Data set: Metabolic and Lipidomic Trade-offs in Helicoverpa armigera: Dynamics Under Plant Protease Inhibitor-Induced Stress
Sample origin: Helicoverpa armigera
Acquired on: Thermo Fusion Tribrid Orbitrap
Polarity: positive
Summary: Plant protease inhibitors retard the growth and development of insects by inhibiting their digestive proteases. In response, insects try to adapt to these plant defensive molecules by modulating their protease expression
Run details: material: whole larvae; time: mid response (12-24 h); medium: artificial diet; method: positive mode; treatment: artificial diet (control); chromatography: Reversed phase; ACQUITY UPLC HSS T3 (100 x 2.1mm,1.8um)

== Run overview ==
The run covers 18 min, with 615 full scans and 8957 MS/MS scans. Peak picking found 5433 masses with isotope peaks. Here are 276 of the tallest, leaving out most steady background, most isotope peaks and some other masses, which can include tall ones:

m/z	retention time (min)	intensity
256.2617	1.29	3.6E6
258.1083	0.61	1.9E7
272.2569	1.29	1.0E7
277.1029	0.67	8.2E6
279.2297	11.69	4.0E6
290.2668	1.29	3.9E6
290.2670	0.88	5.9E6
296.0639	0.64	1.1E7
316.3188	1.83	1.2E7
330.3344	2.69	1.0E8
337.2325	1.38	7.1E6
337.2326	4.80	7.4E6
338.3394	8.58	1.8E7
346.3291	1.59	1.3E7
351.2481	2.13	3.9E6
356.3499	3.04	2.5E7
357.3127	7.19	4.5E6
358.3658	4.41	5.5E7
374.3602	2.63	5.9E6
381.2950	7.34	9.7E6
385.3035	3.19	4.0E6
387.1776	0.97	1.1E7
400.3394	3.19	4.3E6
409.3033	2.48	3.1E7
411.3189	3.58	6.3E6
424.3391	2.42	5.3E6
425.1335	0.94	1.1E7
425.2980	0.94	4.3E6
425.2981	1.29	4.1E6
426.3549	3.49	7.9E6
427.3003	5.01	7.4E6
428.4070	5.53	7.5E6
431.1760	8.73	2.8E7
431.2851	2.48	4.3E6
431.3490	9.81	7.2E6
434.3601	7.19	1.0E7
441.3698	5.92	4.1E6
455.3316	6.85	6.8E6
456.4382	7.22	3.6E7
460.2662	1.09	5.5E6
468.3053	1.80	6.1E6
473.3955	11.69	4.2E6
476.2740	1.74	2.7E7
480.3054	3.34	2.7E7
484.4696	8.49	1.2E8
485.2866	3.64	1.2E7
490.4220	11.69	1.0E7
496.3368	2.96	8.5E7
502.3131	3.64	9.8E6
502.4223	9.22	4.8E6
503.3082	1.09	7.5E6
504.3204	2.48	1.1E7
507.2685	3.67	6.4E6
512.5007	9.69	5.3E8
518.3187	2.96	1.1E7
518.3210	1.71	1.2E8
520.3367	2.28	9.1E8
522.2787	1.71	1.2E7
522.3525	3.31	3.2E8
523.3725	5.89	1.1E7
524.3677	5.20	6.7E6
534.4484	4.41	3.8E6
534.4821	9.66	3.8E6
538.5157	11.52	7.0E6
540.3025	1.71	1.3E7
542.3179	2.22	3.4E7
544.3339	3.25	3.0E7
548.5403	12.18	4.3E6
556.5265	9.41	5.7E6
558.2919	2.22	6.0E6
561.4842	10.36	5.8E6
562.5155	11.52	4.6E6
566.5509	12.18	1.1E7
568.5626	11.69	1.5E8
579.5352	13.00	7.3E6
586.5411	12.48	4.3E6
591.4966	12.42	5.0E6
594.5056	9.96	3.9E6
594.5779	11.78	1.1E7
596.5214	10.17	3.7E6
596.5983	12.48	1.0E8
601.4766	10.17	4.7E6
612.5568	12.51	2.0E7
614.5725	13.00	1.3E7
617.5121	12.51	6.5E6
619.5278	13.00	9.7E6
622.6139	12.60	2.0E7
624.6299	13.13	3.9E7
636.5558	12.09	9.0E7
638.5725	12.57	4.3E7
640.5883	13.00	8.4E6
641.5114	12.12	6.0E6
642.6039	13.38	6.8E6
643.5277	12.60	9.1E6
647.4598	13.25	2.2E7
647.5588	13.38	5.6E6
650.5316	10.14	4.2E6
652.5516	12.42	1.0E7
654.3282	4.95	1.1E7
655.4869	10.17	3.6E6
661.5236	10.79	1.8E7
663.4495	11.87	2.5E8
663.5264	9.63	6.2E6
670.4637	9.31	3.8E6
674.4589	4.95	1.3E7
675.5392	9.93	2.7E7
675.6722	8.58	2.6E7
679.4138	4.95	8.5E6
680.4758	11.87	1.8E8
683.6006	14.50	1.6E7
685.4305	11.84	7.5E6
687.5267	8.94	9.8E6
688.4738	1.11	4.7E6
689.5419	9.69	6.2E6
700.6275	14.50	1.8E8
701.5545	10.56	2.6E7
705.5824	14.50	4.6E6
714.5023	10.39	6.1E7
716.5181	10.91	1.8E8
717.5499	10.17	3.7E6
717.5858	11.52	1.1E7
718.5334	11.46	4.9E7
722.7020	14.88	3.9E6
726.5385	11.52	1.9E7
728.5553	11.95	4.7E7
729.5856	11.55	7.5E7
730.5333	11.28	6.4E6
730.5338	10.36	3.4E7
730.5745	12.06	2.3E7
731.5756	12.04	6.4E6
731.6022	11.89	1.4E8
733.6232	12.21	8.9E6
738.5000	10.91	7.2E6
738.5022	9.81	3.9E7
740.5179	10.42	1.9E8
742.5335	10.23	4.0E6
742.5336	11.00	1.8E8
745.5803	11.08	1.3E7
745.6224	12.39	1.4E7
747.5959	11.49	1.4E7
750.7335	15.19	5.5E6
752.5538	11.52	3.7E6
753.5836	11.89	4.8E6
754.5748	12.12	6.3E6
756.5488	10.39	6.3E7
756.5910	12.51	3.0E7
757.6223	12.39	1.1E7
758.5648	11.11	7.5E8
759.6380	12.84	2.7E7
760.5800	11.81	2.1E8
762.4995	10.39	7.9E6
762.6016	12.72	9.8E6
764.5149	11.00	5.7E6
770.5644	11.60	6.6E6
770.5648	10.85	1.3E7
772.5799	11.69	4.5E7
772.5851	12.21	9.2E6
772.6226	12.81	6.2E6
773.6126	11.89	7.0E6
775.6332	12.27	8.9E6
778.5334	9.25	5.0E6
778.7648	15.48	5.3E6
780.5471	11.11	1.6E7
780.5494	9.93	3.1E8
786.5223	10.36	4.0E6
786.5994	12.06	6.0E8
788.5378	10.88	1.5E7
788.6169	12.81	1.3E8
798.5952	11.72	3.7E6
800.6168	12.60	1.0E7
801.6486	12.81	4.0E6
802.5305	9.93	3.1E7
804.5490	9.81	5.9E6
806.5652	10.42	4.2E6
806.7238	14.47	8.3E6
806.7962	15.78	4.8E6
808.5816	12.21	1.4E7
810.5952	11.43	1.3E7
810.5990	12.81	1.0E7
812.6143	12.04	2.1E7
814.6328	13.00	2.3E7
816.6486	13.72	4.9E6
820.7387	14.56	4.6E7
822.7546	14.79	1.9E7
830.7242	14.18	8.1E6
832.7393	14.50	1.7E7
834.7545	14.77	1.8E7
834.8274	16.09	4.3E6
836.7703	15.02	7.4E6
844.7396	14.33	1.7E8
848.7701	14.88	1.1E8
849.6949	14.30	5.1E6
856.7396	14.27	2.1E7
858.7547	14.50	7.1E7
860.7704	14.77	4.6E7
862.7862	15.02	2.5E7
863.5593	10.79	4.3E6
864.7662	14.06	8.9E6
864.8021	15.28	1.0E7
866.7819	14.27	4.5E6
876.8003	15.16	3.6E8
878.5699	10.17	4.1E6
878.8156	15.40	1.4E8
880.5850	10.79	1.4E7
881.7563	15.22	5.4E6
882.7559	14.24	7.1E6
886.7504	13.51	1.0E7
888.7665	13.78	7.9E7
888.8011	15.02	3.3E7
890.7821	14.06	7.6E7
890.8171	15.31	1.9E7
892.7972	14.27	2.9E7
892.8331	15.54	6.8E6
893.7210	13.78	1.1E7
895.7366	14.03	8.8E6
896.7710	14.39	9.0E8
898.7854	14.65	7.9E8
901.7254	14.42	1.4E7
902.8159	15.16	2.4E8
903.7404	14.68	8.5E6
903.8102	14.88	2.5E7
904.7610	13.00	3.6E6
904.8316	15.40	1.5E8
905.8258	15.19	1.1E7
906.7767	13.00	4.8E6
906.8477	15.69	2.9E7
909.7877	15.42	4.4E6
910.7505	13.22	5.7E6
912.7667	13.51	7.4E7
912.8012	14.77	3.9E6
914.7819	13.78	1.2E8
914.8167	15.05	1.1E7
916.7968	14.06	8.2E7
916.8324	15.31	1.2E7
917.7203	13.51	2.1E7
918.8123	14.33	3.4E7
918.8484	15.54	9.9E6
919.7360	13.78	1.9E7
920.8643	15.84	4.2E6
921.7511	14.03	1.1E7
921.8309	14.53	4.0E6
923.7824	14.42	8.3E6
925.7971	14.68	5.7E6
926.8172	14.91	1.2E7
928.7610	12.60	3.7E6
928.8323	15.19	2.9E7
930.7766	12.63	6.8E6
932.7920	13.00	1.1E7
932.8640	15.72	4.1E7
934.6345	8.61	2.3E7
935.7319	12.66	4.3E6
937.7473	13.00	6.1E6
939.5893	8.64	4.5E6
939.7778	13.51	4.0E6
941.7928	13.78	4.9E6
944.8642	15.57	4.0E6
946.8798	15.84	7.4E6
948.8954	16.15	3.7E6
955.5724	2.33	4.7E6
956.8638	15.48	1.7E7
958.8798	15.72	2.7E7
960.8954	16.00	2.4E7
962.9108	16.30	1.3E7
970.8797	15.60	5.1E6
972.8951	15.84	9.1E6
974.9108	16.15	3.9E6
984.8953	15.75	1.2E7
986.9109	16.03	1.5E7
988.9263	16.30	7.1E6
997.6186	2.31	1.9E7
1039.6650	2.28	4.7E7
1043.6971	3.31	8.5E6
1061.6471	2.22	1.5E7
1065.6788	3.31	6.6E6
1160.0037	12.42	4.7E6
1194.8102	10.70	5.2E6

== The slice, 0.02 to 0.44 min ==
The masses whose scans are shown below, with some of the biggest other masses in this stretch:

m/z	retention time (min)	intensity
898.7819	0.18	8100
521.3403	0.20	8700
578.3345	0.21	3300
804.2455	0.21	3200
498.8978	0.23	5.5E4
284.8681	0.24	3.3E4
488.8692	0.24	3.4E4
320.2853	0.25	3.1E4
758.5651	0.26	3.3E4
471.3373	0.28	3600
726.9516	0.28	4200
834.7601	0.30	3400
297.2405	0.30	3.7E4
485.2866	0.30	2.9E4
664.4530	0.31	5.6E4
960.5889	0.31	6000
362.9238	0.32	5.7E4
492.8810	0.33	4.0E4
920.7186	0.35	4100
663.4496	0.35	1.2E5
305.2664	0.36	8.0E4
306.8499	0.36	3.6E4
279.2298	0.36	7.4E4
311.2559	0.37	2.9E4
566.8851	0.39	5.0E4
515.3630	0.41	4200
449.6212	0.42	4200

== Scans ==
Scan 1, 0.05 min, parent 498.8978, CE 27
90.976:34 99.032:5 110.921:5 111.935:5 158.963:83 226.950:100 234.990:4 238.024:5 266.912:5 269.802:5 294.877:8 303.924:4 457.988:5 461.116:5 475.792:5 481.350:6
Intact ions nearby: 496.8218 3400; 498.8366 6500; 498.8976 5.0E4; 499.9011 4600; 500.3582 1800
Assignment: Reads as salt cluster ion.

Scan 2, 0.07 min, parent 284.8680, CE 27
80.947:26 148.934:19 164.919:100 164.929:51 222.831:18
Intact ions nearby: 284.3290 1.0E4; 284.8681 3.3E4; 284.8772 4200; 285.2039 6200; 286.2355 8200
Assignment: Reads as inorganic or metal-containing ion. A better scan would help confirm this. The spectrum may be mixed.

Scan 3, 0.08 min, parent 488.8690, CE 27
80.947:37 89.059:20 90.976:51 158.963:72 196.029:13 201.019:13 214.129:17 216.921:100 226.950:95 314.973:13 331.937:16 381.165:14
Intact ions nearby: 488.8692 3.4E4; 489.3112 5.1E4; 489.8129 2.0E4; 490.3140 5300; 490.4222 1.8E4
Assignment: Reads as inorganic or metal-containing ion. The spectrum may be mixed.

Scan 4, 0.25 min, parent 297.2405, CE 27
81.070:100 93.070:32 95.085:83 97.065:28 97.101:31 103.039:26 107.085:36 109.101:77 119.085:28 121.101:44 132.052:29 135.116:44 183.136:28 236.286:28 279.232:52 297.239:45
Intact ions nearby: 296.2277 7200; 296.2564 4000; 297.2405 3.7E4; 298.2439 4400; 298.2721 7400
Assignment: Ion formula C18H33O3+; adduct and structure open.
Peak assignments:
81.070 = C6H9+
93.070 = C7H9+
95.085 = C7H11+
97.065 = C6H9O+
97.101 = C7H13+
103.039 = C4H7O3+
107.085 = C8H11+
109.101 = C8H13+
119.085 = C9H11+
121.101 = C9H13+
135.116 = C10H15+
183.136 = C11H19O2+
279.232 = C18H31O2+
297.239 = precursor

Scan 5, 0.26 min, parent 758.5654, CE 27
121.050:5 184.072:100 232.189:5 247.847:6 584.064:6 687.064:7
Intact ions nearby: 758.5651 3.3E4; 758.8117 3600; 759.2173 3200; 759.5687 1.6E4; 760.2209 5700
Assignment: PC 34:2, C42H80NO8P, [M+H]+; phosphatidylcholine by its class-specific fragments.
Peak assignments:
121.050 = C4H9O4+
184.072 = C5H15NO4P+
232.189 = C12H26NO3+

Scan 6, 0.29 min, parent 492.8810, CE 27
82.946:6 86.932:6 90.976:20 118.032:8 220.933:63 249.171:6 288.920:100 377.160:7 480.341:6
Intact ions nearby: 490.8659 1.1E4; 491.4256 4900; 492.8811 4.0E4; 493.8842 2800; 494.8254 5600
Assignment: Reads as inorganic or metal-containing ion.

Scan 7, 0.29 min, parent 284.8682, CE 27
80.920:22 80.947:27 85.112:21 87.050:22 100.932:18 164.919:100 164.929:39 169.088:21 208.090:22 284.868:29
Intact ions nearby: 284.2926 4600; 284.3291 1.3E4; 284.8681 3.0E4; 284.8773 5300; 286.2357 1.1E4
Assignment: Reads as inorganic or metal-containing ion. A better scan would help confirm this. The spectrum may be mixed.

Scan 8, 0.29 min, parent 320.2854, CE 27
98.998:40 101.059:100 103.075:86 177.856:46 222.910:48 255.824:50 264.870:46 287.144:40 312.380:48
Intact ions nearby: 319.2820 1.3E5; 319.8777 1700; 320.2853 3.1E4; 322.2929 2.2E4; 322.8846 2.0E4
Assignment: Ion formula C18H39O4+; adduct and structure open. What was isolated is the M+1 isotope of that ion.

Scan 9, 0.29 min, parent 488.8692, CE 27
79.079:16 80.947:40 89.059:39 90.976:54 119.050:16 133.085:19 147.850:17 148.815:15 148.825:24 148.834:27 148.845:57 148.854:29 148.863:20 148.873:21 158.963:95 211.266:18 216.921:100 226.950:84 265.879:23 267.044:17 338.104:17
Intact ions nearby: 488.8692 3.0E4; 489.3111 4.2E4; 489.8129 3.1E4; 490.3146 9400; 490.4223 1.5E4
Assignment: Reads as inorganic or metal-containing ion. The spectrum may be mixed.

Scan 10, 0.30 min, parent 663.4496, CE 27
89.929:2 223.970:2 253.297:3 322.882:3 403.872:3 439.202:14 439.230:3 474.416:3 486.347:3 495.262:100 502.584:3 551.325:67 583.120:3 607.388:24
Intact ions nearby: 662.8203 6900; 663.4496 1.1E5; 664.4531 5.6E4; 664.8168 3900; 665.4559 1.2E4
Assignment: [M+H]+ of C42H63O4P; probably Tris(2,4-di-tert-butylphenyl)phosphate, CC(C)(C)c1ccc(OP(=O)(Oc2ccc(C(C)(C)C)cc2C(C)(C)C)Oc2ccc(C(C)(C)C)cc2C(C)(C)C)c(C(C)(C)C)c1 or a near isomer.
Possible structures for C42H63O4P [M+H]+ (probability):
Tris(2,4-di-tert-butylphenyl)phosphate, CC(C)(C)c1ccc(OP(=O)(Oc2ccc(C(C)(C)C)cc2C(C)(C)C)Oc2ccc(C(C)(C)C)cc2C(C)(C)C)c(C(C)(C)C)c1, p=0.40
tris(3,5-ditert-butylphenyl) phosphate, CC(C)(C)c1cc(OP(=O)(Oc2cc(C(C)(C)C)cc(C(C)(C)C)c2)Oc2cc(C(C)(C)C)cc(C(C)(C)C)c2)cc(C(C)(C)C)c1, p=0.04
other, p=0.56
Peak assignments:
439.202 = C26H32O4P+
495.262 = C30H40O4P+
551.325 = C34H48O4P+
607.388 = C38H56O4P+

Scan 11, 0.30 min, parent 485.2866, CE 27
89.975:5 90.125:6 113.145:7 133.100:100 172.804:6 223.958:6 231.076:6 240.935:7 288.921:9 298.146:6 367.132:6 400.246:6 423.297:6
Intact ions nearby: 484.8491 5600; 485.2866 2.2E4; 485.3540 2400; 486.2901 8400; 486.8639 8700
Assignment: Likely CCCc1ccc(C2OC(C(O)CO)C3OC(c4ccc(CCC)cc4)OC(CCC)C3O2)cc1 (C29H40O6, [M+H]+). A better scan would help confirm this.
Possible structures for C29H40O6 [M+H]+ (probability):
CCCc1ccc(C2OC(C(O)CO)C3OC(c4ccc(CCC)cc4)OC(CCC)C3O2)cc1, p=0.76
other, p=0.24
Peak assignments:
133.100 = C10H13+

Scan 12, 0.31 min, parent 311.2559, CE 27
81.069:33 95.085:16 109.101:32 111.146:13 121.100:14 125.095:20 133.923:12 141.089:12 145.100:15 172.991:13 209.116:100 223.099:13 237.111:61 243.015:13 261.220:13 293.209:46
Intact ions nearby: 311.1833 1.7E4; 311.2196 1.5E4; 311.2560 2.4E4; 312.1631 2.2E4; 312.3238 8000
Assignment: Best ion formula, uncertain: C19H35O3+. The call may need more than this one scan. Much of the strong signal is not assigned to this ion. The spectrum may be mixed.

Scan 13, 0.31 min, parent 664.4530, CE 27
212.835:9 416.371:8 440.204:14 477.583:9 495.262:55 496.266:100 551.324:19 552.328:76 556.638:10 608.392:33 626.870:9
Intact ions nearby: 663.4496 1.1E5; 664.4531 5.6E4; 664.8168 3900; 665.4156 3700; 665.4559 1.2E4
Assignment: Likely Tris(2,4-di-tert-butylphenyl)phosphate, CC(C)(C)c1ccc(OP(=O)(Oc2ccc(C(C)(C)C)cc2C(C)(C)C)Oc2ccc(C(C)(C)C)cc2C(C)(C)C)c(C(C)(C)C)c1 (C42H63O4P, [M+H]+). What was isolated is the M+1 isotope of that ion.

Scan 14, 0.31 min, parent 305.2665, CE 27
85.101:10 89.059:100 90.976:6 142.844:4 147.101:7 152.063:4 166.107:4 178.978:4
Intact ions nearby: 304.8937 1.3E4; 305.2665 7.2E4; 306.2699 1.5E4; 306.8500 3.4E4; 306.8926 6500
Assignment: C17H37O4+; most likely C17H36O4 as [M+H]+. No structure assigned. Class: Organooxygen compounds. A better scan would help confirm this.
Possible structures for C17H36O4 [M+H]+ (probability):
CCCCCCCCCCOCCOCCOCC(C)O (in silico), p=0.14
other, p=0.86
Peak assignments:
85.101 = C6H13+
147.101 = C7H15O3+

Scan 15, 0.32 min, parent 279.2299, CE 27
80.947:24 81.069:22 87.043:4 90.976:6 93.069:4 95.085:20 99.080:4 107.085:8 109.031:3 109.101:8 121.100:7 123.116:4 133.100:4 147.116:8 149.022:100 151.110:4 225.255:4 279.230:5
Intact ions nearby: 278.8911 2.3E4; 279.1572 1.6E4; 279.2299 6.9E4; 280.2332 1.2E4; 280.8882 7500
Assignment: Ion formula C18H31O2+; adduct and structure open. Much of the strong signal is not assigned to this ion.

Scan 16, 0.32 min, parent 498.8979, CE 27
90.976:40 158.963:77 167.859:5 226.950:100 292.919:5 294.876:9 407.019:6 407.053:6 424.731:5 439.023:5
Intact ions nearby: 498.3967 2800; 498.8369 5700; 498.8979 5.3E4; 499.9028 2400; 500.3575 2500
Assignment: Reads as salt cluster ion.

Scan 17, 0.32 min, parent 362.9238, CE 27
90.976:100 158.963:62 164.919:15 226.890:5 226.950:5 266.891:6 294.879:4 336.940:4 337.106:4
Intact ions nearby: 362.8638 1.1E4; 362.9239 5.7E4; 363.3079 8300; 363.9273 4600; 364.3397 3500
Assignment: Reads as salt cluster ion.

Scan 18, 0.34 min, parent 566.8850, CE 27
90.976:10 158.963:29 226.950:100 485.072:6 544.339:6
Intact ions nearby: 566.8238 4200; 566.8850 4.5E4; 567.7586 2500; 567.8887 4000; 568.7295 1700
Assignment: Reads as salt cluster ion.

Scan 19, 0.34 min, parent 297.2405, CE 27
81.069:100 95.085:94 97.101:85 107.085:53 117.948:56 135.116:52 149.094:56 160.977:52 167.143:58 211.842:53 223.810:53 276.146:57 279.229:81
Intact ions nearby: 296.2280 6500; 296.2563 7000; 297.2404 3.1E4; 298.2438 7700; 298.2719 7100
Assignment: C18H33O3+; most likely C18H32O3 as [M+H]+. No structure assigned.
Peak assignments:
81.069 = C6H9+
95.085 = C7H11+
97.101 = C7H13+
107.085 = C8H11+
135.116 = C10H15+
149.094 = C10H13O+
167.143 = C11H19O+
279.229 = C18H31O2+

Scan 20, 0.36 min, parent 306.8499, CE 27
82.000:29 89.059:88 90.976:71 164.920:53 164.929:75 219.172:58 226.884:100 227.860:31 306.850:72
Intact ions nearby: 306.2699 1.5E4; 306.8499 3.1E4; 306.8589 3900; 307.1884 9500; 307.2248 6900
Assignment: Reads as inorganic or metal-containing ion. A better scan would help confirm this. The spectrum may be mixed.

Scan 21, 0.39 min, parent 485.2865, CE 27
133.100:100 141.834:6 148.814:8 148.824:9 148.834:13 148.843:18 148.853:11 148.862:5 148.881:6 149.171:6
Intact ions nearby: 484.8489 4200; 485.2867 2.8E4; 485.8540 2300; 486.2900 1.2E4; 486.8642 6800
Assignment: Tentatively CCCc1ccc(C2OC(C(O)CO)C3OC(c4ccc(CCC)cc4)OC(CCC)C3O2)cc1 (C29H40O6, [M+H]+). A better scan would help confirm this.
Possible structures for C29H40O6 [M+H]+ (probability):
CCCc1ccc(C2OC(C(O)CO)C3OC(c4ccc(CCC)cc4)OC(CCC)C3O2)cc1, p=0.68
other, p=0.32
Peak assignments:
133.100 = C10H13+

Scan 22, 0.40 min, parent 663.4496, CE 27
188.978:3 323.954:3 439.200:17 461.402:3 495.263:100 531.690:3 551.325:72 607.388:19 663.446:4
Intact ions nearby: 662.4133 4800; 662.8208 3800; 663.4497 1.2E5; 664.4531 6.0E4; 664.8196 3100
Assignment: Likely Tris(2,4-di-tert-butylphenyl)phosphate, CC(C)(C)c1ccc(OP(=O)(Oc2ccc(C(C)(C)C)cc2C(C)(C)C)Oc2ccc(C(C)(C)C)cc2C(C)(C)C)c(C(C)(C)C)c1 (C42H63O4P, [M+H]+). A better scan would help confirm this.
Possible structures for C42H63O4P [M+H]+ (probability):
Tris(2,4-di-tert-butylphenyl)phosphate, CC(C)(C)c1ccc(OP(=O)(Oc2ccc(C(C)(C)C)cc2C(C)(C)C)Oc2ccc(C(C)(C)C)cc2C(C)(C)C)c(C(C)(C)C)c1, p=0.74
tris(3,5-ditert-butylphenyl) phosphate, CC(C)(C)c1cc(OP(=O)(Oc2cc(C(C)(C)C)cc(C(C)(C)C)c2)Oc2cc(C(C)(C)C)cc(C(C)(C)C)c2)cc(C(C)(C)C)c1, p=0.04
other, p=0.22
Peak assignments:
439.200 = C26H32O4P+
495.263 = C30H40O4P+
551.325 = C34H48O4P+
607.388 = C38H56O4P+
663.446 = precursor

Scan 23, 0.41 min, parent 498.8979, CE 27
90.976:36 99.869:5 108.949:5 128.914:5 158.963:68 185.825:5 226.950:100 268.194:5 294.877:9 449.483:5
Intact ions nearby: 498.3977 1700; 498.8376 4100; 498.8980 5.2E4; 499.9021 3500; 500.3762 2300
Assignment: Reads as salt cluster ion.

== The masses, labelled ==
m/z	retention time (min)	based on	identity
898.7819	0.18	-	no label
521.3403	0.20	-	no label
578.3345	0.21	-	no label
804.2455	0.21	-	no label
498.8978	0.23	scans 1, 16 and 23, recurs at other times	probably a salt cluster ion (perhaps background, or a peak's tail)
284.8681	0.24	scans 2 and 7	probably an inorganic or metal-containing ion
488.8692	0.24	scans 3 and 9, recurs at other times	probably an inorganic or metal-containing ion (perhaps background, or a peak's tail)
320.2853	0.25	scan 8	perhaps an isotope peak of C18H39O4+
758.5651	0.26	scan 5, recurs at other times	PC 34:2, C42H80NO8P [M+H]+ (perhaps background, or a peak's tail)
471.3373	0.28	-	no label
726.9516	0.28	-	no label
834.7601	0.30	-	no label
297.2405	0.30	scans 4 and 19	probably C18H32O3 [M+H]+
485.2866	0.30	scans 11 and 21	likely CCCc1ccc(C2OC(C(O)CO)C3OC(c4ccc(CCC)cc4)OC(CCC)C3O2)cc1, C29H40O6 [M+H]+
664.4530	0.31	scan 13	perhaps an isotope peak of C42H64O4P+
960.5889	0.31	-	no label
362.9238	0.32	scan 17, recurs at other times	probably a salt cluster ion (perhaps background, or a peak's tail)
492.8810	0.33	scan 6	probably an inorganic or metal-containing ion
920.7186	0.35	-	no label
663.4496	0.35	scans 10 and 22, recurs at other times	likely Tris(2,4-di-tert-butylphenyl)phosphate or an isomer, C42H63O4P [M+H]+, usually a lab contaminant (perhaps background, or a peak's tail)
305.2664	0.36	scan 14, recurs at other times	probably C17H36O4 [M+H]+ (perhaps background, or a peak's tail)
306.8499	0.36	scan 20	probably an inorganic or metal-containing ion
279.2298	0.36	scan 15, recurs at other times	probably C18H31O2+ (the spectrum may be mixed) (perhaps background, or a peak's tail)
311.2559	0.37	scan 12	tentatively C19H35O3+ (the spectrum may be mixed)
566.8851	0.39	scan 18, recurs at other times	probably a salt cluster ion (perhaps background, or a peak's tail)
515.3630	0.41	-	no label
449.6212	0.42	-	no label